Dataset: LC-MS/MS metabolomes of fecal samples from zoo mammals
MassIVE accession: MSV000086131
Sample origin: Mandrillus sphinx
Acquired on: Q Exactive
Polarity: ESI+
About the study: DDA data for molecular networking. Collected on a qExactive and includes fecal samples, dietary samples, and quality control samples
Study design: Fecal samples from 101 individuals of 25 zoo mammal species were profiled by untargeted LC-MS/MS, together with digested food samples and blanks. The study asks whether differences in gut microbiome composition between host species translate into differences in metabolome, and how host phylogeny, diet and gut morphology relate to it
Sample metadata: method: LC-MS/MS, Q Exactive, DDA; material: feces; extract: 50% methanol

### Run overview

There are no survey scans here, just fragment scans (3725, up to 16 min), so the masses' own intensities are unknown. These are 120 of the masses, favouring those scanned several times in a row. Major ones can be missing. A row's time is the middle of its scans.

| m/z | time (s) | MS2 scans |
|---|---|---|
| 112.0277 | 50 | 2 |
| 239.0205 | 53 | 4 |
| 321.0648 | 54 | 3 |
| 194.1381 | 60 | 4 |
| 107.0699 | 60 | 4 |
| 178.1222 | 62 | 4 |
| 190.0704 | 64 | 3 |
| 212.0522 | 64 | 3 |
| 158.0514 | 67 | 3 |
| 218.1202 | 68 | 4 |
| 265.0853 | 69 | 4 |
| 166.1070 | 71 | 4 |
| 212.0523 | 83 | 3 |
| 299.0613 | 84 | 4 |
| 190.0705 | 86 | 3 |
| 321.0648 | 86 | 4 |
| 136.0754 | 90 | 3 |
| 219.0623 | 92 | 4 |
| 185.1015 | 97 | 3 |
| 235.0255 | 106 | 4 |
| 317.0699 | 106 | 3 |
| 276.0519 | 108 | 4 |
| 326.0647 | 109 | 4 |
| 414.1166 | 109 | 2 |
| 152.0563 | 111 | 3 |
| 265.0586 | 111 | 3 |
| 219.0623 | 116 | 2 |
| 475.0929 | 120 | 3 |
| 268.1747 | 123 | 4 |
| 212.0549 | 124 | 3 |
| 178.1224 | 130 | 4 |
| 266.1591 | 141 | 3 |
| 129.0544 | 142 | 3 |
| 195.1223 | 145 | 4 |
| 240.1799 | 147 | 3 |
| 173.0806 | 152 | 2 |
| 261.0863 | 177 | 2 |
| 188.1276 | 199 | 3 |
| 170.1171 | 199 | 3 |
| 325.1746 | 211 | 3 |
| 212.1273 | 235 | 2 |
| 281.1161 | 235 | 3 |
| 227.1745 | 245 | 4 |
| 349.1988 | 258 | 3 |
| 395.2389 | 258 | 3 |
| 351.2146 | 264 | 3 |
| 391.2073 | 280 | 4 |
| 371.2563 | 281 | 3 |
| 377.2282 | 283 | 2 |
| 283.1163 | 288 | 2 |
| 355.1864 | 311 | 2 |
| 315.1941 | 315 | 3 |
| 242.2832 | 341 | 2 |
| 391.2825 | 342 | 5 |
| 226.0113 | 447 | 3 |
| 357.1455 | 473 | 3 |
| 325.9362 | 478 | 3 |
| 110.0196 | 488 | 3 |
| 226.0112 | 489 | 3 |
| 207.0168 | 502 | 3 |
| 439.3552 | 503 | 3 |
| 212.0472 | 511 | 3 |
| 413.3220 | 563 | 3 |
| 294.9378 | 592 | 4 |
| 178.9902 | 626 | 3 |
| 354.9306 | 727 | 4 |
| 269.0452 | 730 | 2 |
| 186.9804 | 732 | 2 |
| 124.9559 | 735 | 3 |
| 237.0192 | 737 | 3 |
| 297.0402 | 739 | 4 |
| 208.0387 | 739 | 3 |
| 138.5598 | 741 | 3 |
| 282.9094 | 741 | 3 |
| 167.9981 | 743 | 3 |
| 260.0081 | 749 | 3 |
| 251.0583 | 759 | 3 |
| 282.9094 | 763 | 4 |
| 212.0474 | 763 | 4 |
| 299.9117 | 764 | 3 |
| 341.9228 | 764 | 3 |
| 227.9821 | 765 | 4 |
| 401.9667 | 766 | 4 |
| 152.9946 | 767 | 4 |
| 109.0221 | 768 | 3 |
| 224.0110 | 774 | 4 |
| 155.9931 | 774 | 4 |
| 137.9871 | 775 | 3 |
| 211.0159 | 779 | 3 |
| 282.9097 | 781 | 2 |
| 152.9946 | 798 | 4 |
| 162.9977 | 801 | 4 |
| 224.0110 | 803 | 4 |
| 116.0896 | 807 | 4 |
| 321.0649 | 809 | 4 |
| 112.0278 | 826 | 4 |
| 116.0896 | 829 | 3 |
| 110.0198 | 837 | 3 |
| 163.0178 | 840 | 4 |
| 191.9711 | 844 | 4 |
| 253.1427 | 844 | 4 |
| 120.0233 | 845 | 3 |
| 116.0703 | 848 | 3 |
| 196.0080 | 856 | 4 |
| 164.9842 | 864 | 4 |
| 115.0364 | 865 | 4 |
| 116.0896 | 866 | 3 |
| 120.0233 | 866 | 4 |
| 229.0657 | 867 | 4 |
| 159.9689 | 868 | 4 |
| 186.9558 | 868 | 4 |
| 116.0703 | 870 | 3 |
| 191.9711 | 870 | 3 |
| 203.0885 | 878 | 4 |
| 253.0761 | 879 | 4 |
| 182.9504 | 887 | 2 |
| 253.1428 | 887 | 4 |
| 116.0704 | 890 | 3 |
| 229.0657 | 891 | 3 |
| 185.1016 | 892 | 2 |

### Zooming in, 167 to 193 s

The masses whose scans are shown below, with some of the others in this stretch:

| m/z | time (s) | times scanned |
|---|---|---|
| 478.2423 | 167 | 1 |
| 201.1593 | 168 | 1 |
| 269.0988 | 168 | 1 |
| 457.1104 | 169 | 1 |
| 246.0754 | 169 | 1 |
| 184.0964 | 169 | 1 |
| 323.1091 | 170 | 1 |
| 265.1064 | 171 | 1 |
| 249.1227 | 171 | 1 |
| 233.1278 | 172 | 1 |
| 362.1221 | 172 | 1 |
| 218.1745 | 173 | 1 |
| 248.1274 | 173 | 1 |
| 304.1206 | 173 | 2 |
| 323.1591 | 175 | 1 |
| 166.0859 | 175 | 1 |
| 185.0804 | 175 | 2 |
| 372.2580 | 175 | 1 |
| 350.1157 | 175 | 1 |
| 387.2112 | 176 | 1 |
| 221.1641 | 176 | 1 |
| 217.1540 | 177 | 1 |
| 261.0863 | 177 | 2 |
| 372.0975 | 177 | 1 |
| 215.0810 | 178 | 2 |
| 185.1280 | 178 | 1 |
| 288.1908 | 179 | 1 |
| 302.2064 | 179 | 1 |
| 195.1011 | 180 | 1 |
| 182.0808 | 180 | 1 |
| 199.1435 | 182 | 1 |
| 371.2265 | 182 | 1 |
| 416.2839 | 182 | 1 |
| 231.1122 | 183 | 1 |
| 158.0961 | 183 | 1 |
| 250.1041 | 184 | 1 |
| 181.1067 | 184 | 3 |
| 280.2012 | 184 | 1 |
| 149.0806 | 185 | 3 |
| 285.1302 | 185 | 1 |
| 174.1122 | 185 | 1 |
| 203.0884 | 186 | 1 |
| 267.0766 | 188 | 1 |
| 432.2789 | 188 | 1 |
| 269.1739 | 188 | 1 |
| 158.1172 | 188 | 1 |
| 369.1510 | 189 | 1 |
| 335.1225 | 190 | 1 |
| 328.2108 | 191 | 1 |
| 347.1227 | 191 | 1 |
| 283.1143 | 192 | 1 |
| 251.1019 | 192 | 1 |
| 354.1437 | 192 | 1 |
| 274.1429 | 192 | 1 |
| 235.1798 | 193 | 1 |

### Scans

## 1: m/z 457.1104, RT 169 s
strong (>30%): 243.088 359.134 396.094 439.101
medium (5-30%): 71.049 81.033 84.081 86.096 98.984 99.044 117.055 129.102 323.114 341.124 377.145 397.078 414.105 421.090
[M+H]+ of flavin mononucleotide (C17H21N4O9P); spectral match. Cc1cc2nc3c(=O)[nH]c(=O)nc-3n(CC(O)C(O)C(O)COP(=O)(O)O)c2cc1C.
Assigned peaks: 439.101 C17H20N4O8P+ loss of H2O | 421.090 C17H18N4O7P+ loss of 2 H2O | 414.105 C16H21N3O8P+ loss of HNCO | 396.094 C16H19N3O7P+ loss of CH3NO2 | 377.145 C17H21N4O6+ loss of HPO3 | 359.134 C17H19N4O5+ loss of H3PO4 | 243.088 C12H11N4O2+ (piece *n1c2nc(=O)[nH]c(=O)c-2nc2cc(C)c(C)cc21) | 117.055 C5H9O3+ | 99.044 C5H7O2+ | 98.984 H4O4P+ | 81.033 C5H5O+ | 71.049 C4H7O+

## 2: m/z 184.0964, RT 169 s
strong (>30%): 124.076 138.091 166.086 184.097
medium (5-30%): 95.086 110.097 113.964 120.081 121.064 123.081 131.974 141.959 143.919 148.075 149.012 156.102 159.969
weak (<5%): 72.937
Ion C9H14NO3+, likely [M+H]+ of C9H13NO3; structure open. Estimated probability 0.87.
Assigned peaks: 184.097 C9H14NO3+ (precursor) | 166.086 C9H12NO2+ loss of H2O | 156.102 C8H14NO2+ loss of CO | 148.075 C9H10NO+ loss of 2 H2O | 138.091 C8H12NO+ loss of CH2O2 | 124.076 C7H10NO+ loss of C2H4O2 | 123.081 C8H11O+ loss of CH3NO2 | 121.064 C8H9O+ loss of CH5NO2 | 120.081 C8H10N+ loss of CH2O2 + H2O | 110.097 C7H12N+ loss of C2H2O3 | 95.086 C7H11+ loss of C2H3NO3

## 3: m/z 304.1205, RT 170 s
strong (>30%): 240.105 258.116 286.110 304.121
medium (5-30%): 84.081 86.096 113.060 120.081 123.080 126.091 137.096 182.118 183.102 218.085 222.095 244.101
The ion is C13H22NO5S+. Estimated probability 1.00. Class: Carboxylic acids and derivatives.
Assigned peaks: 304.121 C13H22NO5S+ (precursor) | 286.110 C13H20NO4S+ loss of H2O | 258.116 C12H20NO3S+ loss of CH2O2 | 240.105 C12H18NO2S+ loss of CH2O2 + H2O | 222.095 C12H16NOS+ | 218.085 C9H16NO3S+ loss of C4H6O2 | 183.102 C10H15O3+ | 182.118 C10H16NO2+ | 137.096 C9H13O+ | 126.091 C7H12NO+ | 123.080 C8H11O+ | 120.081 C8H10N+ | 113.060 C6H9O2+ | 86.096 C5H12N+ | 84.081 C5H10N+

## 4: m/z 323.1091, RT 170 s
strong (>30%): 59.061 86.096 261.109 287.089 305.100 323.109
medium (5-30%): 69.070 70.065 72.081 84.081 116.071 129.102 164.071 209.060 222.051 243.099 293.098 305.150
Neutral losses: H2O to 305.100, 2 H2O to 287.089. Small ions: 129.102 C6H13N2O+, 116.071 C5H10NO2+, 86.096 C5H12N+, 84.081 C5H10N+, 72.081 C4H10N+, 70.065 C4H8N+, 69.070 C5H9+, 59.061 C2H7N2+. Possible markers: 86.096 (leucine or isoleucine immonium), 84.081 (lysine or pipecolate immonium), 70.065 (proline immonium). Ranked ion formulas (unconfirmed): C12H15N6O5+ 0.26. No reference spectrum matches.

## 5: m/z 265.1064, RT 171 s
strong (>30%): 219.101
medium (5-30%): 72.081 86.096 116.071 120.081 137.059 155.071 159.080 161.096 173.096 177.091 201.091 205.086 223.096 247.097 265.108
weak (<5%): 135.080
Formula C14H16O5 ([M+H]+), rings plus double bonds: 7. No structure assigned.
Assigned peaks: 265.108 C14H17O5+ (precursor) | 247.097 C14H15O4+ loss of H2O | 223.096 C12H15O4+ loss of C2H2O | 219.101 C13H15O3+ loss of CH2O2 | 205.086 C12H13O3+ loss of C2H4O2 | 201.091 C13H13O2+ loss of CH2O2 + H2O | 177.091 C11H13O2+ loss of C3H4O3 | 173.096 C12H13O+ loss of C2H4O4 | 161.096 C11H13O+ | 159.080 C11H11O+ | 155.071 C8H11O3+ | 137.059 C8H9O2+ | 135.080 C9H11O+

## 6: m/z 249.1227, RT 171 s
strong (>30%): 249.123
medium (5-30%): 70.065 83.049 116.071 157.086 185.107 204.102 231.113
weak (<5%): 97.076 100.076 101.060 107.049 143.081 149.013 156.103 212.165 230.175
Ion formula probably C13H17N2O3+. Estimated probability 0.59.
Assigned peaks: 249.123 C13H17N2O3+ (precursor) | 231.113 C13H15N2O2+ loss of H2O | 204.102 C12H14NO2+ loss of CH3NO | 185.107 C12H13N2+ loss of CH2O2 + H2O | 157.086 C8H13O3+ loss of C5H4N2 | 156.103 C8H14NO2+ loss of C5H3NO | 143.081 C6H11N2O2+ | 116.071 C5H10NO2+ | 107.049 C7H7O+ | 101.060 C5H9O2+ | 100.076 C5H10NO+ | 97.076 C5H9N2+ | 83.049 C5H7O+ | 70.065 C4H8N+

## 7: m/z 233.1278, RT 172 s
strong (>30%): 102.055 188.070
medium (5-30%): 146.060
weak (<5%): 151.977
Likely 2-(dimethylamino)-3-(1H-indol-3-yl)propanoic acid, CN(C)C(Cc1c[nH]c2ccccc12)C(=O)O (C13H16N2O2, [M+H]+). Estimated probability 0.77.
Possible structures for C13H16N2O2 [M+H]+ (probability): 2-(dimethylamino)-3-(1H-indol-3-yl)propanoic acid, CN(C)C(Cc1c[nH]c2ccccc12)C(=O)O, p=77% | none of these, p=23%
Assigned peaks: 188.070 C11H10NO2+ loss of C2H7N | 146.060 C9H8NO+ loss of C4H9NO | 102.055 C4H8NO2+ (piece *C(C(=O)O)N(C)C)

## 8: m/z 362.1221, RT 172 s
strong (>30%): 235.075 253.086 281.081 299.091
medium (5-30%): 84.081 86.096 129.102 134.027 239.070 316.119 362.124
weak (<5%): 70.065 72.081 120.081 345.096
The ion is C18H20NO7+. Estimated probability 1.00.
Assigned peaks: 362.124 C18H20NO7+ (precursor) | 345.096 C18H17O7+ loss of NH3 | 299.091 C17H15O5+ loss of CH5NO2 | 281.081 C17H13O4+ | 253.086 C16H13O3+ | 239.070 C15H11O3+ | 235.075 C16H11O2+ | 120.081 C8H10N+ | 86.096 C5H12N+ | 84.081 C5H10N+ | 72.081 C4H10N+ | 70.065 C4H8N+

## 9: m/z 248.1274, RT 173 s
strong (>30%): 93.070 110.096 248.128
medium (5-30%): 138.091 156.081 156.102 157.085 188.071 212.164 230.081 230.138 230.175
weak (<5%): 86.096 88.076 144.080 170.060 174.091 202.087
Ion formula probably C14H18NO3+. Estimated probability 0.79.
Possible structures for C14H17NO3 [M+H]+ (probability): 4-(8-azabicyclo[3.2.1]octan-1-yloxy)benzoic acid, O=C(O)c1ccc(OC23CCCC(CC2)N3)cc1, p=7% | O=C(OC1CC2CCC(C1)N2)c1cccc(O)c1 (in silico), p=4% | none of these, p=89%
Assigned peaks: 248.128 C14H18NO3+ (precursor) | 202.087 C12H12NO2+ loss of C2H6O | 188.071 C11H10NO2+ loss of C3H8O | 174.091 C11H12NO+ loss of C3H6O2 | 170.060 C11H8NO+ | 156.102 C8H14NO2+ loss of C6H4O | 156.081 C11H10N+ loss of C3H8O3 | 144.080 C10H10N+ | 138.091 C8H12NO+ | 110.096 C7H12N+ | 93.070 C7H9+ | 88.076 C4H10NO+ | 86.096 C5H12N+

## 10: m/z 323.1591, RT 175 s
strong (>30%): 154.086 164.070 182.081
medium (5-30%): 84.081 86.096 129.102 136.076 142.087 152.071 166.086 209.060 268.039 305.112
The ion is C16H23N2O5+. Estimated probability 0.95.
Assigned peaks: 209.060 C14H9O2+ | 182.081 C9H12NO3+ | 166.086 C9H12NO2+ | 164.070 C9H10NO2+ | 154.086 C8H12NO2+ | 152.071 C8H10NO2+ | 142.087 C7H12NO2+ | 136.076 C8H10NO+ | 129.102 C6H13N2O+ | 86.096 C5H12N+ | 84.081 C5H10N+

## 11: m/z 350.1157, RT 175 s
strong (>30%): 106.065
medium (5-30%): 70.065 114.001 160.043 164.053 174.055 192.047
[M+H]+ of Ampicillin (C16H19N3O4S); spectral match. CC1(C)SC2C(NC(=O)C(N)c3ccccc3)C(=O)N2C1C(=O)O.
Assigned peaks: 192.047 C10H10NOS+ | 174.055 C10H8NO2+ | 164.053 C9H10NS+ | 160.043 C6H10NO2S+ | 114.001 C4H4NOS+ | 106.065 C7H8N+ (piece *C(N)c1ccccc1) | 70.065 C4H8N+

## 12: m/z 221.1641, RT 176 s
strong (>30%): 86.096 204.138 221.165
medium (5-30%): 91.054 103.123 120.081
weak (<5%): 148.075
Ion C13H21N2O+, likely [M+H]+ of C13H20N2O; structure open. Estimated probability 0.99. Class: Benzene and substituted derivatives.
Possible structures for C13H20N2O [M+H]+ (probability): N-(5-aminopentyl)-2-phenylacetamide, NCCCCCNC(=O)Cc1ccccc1 (in silico), p=23% | none of these, p=77%
Assigned peaks: 221.165 C13H21N2O+ (precursor) | 204.138 C13H18NO+ loss of NH3 | 148.075 C9H10NO+ loss of C4H11N | 120.081 C8H10N+ | 103.123 C5H15N2+ | 91.054 C7H7+ | 86.096 C5H12N+

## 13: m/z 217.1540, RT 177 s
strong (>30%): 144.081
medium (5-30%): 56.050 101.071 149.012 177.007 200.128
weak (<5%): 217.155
Ion formula probably C10H21N2O3+. Much of the strong signal is not assigned to this ion.

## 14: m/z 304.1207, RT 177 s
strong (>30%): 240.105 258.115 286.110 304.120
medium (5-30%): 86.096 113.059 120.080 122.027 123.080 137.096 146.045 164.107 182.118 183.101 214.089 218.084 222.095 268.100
The ion is C13H22NO5S+. Estimated probability 1.00.
Assigned peaks: 304.120 C13H22NO5S+ (precursor) | 286.110 C13H20NO4S+ loss of H2O | 268.100 C13H18NO3S+ loss of 2 H2O | 258.115 C12H20NO3S+ loss of CH2O2 | 240.105 C12H18NO2S+ loss of CH2O2 + H2O | 222.095 C12H16NOS+ | 218.084 C9H16NO3S+ loss of C4H6O2 | 214.089 C10H16NO2S+ loss of C3H6O3 | 183.101 C10H15O3+ | 182.118 C10H16NO2+ | 164.107 C10H14NO+ | 146.045 C5H8NO4+ | 137.096 C9H13O+ | 123.080 C8H11O+ | 122.027 C3H8NO2S+ | 120.080 C8H10N+ | 113.059 C6H9O2+ | 86.096 C5H12N+

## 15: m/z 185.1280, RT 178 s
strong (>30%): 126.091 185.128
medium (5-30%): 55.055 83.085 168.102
The ion is C9H17N2O2+. Estimated probability 0.94.
Assigned peaks: 185.128 C9H17N2O2+ (precursor) | 168.102 C9H14NO2+ loss of NH3 | 126.091 C7H12NO+ loss of C2H5NO | 83.085 C6H11+ | 55.055 C4H7+

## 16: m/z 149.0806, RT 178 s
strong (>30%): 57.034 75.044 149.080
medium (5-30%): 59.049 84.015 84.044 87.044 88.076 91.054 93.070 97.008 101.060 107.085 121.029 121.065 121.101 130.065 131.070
The ion is C6H13O4+. Estimated probability 0.99.
Assigned peaks: 149.080 C6H13O4+ (precursor) | 131.070 C6H11O3+ loss of H2O | 101.060 C5H9O2+ loss of CH4O2 | 87.044 C4H7O2+ loss of C2H6O2 | 75.044 C3H7O2+ loss of C3H6O2 | 59.049 C3H7O+ loss of C3H6O3 | 57.034 C3H5O+ loss of C3H8O3

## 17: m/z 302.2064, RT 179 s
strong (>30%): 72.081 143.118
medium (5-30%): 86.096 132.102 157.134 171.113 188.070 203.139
Ion C14H28N3O4+, likely [M+H]+ of C14H27N3O4; structure open. Estimated probability 0.99.
Possible structures for C14H27N3O4 [M+H]+ (probability): Ala-Val-Ile, CCC(C)C(NC(=O)C(NC(=O)C(C)N)C(C)C)C(=O)O, p=18% | Ala-Val-Leu, CC(C)CC(NC(=O)C(NC(=O)C(C)N)C(C)C)C(=O)O, p=12% | none of these, p=70%
Assigned peaks: 203.139 C9H19N2O3+ loss of C5H9NO | 171.113 C8H15N2O2+ | 157.134 C8H17N2O+ | 143.118 C7H15N2O+ | 132.102 C6H14NO2+ | 86.096 C5H12N+ | 72.081 C4H10N+

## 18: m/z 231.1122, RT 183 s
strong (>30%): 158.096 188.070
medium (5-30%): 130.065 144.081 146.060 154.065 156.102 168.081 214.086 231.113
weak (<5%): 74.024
Tetrahydroharman-3-carboxylic acid, C13H14N2O2, [M+H]+, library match (level 2). SMILES CC1NC(C(=O)O)Cc2c1[nH]c1ccccc21.
Assigned peaks: 231.113 C13H15N2O2+ (precursor) | 214.086 C13H12NO2+ loss of NH3 | 188.070 C11H10NO2+ loss of C2H5N | 168.081 C12H10N+ loss of CH5NO2 | 158.096 C11H12N+ loss of C2H3NO2 | 154.065 C11H8N+ loss of C2H7NO2 | 146.060 C9H8NO+ loss of C4H7NO | 144.081 C10H10N+ loss of C3H5NO2 | 130.065 C9H8N+ indolylmethyl (quinolinium) | 74.024 C2H4NO2+

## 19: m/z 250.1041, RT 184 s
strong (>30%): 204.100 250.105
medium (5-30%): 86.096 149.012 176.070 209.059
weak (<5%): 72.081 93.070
Ion formula probably C11H17NNaO4+. Estimated probability 0.71.
Possible structures for C11H17NO4 [M+Na]+ (probability): 3-oxo-N-[(3S)-2-oxooxolan-3-yl]heptanamide, CCCCC(=O)CC(=O)NC1CCOC1=O, p=12% | none of these, p=88%
Assigned peaks: 250.105 C11H17NNaO4+ (precursor) | 204.100 C10H15NNaO2+ loss of CH2O2 | 176.070 C10H10NO2+ | 93.070 C7H9+ | 86.096 C5H12N+ | 72.081 C4H10N+

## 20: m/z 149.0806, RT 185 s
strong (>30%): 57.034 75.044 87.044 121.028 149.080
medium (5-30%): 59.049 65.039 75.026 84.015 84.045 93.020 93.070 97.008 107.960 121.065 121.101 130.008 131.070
The ion is C6H13O4+. Estimated probability 0.99.
Assigned peaks: 149.080 C6H13O4+ (precursor) | 131.070 C6H11O3+ loss of H2O | 87.044 C4H7O2+ loss of C2H6O2 | 75.044 C3H7O2+ loss of C3H6O2 | 65.039 C5H5+ | 59.049 C3H7O+ loss of C3H6O3 | 57.034 C3H5O+ loss of C3H8O3

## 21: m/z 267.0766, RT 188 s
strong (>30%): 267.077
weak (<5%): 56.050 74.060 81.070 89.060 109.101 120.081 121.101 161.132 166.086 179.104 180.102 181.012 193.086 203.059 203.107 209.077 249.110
Small ions: 121.101 C9H13+, 109.101 C8H13+, 89.060 C4H9O2+, 81.070 C6H9+, 74.060 C3H8NO+, 56.050 C3H6N+. Possible markers: 89.060 (polyethylene glycol unit). No confident formula. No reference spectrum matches.

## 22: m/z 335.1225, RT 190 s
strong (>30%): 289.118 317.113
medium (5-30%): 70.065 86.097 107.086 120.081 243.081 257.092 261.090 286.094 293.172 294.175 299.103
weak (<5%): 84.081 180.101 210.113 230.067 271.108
Ion C16H19N2O6+, likely [M+H]+ of C16H18N2O6; structure open. This scan alone may not settle the call. Estimated probability 0.78.
Assigned peaks: 317.113 C16H17N2O5+ loss of H2O | 299.103 C16H15N2O4+ loss of 2 H2O | 289.118 C15H17N2O4+ loss of CH2O2 | 271.108 C15H15N2O3+ loss of CH2O2 + H2O | 257.092 C14H13N2O3+ loss of C2H6O3 | 210.113 C11H16NO3+ | 180.101 C10H14NO2+ | 120.081 C8H10N+ | 107.086 C8H11+ | 86.097 C5H12N+ | 84.081 C5H10N+ | 70.065 C4H8N+

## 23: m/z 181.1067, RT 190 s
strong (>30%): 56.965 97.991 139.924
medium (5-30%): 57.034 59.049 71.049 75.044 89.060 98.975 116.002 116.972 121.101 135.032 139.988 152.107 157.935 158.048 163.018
Ion C7H17O5+, likely [M+H]+ of C7H16O5; structure open. Much of the strong signal is not assigned to this ion.

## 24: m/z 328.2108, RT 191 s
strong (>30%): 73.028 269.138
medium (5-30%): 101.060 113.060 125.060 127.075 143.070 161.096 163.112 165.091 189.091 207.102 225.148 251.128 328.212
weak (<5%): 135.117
Ion C17H30NO5+, likely [M]+ of C17H30NO5; structure open. Estimated probability 0.81.
Assigned peaks: 328.212 C17H30NO5+ (precursor) | 269.138 C14H21O5+ loss of C3H9N | 251.128 C14H19O4+ | 225.148 C13H21O3+ | 165.091 C10H13O2+ | 163.112 C11H15O+ | 161.096 C11H13O+ | 143.070 C7H11O3+ | 135.117 C10H15+ | 127.075 C7H11O2+ | 125.060 C7H9O2+ | 113.060 C6H9O2+ | 101.060 C5H9O2+ | 73.028 C3H5O2+

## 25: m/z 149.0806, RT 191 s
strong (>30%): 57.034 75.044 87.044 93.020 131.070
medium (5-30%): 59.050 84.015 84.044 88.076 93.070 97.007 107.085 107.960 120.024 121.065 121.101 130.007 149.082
The ion is C6H13O4+. Estimated probability 0.99.
Assigned peaks: 149.082 C6H13O4+ (precursor) | 131.070 C6H11O3+ loss of H2O | 87.044 C4H7O2+ loss of C2H6O2 | 75.044 C3H7O2+ loss of C3H6O2 | 59.050 C3H7O+ loss of C3H6O3 | 57.034 C3H5O+ loss of C3H8O3

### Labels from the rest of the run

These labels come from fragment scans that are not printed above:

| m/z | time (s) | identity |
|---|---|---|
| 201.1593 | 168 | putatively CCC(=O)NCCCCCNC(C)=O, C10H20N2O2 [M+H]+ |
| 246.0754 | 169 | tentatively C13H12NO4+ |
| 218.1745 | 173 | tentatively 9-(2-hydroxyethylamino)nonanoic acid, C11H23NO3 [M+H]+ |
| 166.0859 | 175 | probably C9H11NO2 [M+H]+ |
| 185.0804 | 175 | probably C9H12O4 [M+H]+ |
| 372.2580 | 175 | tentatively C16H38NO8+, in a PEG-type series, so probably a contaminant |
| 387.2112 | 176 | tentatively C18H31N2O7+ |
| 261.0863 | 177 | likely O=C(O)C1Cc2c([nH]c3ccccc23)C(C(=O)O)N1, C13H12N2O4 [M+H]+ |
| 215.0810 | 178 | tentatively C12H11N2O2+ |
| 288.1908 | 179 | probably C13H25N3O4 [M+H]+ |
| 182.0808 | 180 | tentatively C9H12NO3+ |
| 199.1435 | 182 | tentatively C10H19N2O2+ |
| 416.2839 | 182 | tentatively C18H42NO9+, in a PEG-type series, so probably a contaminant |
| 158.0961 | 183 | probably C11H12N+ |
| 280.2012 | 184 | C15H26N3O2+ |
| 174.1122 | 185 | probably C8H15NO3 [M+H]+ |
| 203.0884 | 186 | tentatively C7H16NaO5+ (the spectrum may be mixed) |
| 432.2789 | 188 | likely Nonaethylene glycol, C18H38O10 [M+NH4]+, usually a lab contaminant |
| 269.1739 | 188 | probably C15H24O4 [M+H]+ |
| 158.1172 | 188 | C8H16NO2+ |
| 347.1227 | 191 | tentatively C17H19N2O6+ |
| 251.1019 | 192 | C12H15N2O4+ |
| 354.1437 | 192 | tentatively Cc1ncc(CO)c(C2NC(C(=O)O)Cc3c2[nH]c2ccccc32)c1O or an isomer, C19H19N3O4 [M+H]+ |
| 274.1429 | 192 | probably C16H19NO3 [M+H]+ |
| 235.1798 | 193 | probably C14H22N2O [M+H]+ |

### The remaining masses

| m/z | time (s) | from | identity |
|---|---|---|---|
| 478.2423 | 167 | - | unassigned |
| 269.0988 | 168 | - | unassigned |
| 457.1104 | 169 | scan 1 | putatively flavin mononucleotide, C17H21N4O9P [M+H]+ |
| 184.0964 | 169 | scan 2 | probably C9H13NO3 [M+H]+ |
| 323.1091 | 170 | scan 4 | unassigned |
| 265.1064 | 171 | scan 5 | probably C14H16O5 [M+H]+ |
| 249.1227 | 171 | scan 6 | tentatively C13H17N2O3+ |
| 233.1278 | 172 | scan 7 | likely 2-(dimethylamino)-3-(1H-indol-3-yl)propanoic acid, C13H16N2O2 [M+H]+ |
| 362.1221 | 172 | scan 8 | C18H20NO7+ |
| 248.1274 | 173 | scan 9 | tentatively C14H18NO3+ |
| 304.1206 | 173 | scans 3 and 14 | C13H22NO5S+ |
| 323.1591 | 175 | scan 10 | C16H23N2O5+ |
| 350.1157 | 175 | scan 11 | putatively Ampicillin, C16H19N3O4S [M+H]+ |
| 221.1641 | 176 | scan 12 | probably C13H20N2O [M+H]+ |
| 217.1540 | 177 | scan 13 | tentatively C10H21N2O3+ (the spectrum may be mixed) |
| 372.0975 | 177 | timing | probably [M+Na]+ of the molecule that gives 350.1157 (putatively Ampicillin) |
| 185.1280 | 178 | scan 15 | C9H17N2O2+ |
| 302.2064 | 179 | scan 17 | probably C14H27N3O4 [M+H]+ |
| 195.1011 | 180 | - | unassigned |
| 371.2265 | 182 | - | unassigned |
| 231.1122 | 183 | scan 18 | putatively Tetrahydroharman-3-carboxylic acid, C13H14N2O2 [M+H]+ |
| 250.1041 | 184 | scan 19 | tentatively C11H17NNaO4+ |
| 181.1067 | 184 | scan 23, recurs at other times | probably C7H16O5 [M+H]+ (the spectrum may be mixed) (perhaps background, or a peak's tail) |
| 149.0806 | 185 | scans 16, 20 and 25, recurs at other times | C6H13O4+ (perhaps background, or a peak's tail) |
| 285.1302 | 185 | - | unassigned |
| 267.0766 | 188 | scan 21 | unassigned |
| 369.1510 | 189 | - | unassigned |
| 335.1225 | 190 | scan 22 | probably C16H18N2O6 [M+H]+ |
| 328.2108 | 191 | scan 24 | probably C17H30NO5 [M]+ |
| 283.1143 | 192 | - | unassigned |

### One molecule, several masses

- At 175 s, 2 masses probably come from one molecule, putatively Ampicillin (C16H19N3O4S): 350.1157 [M+H]+ and 372.0975 [M+Na]+.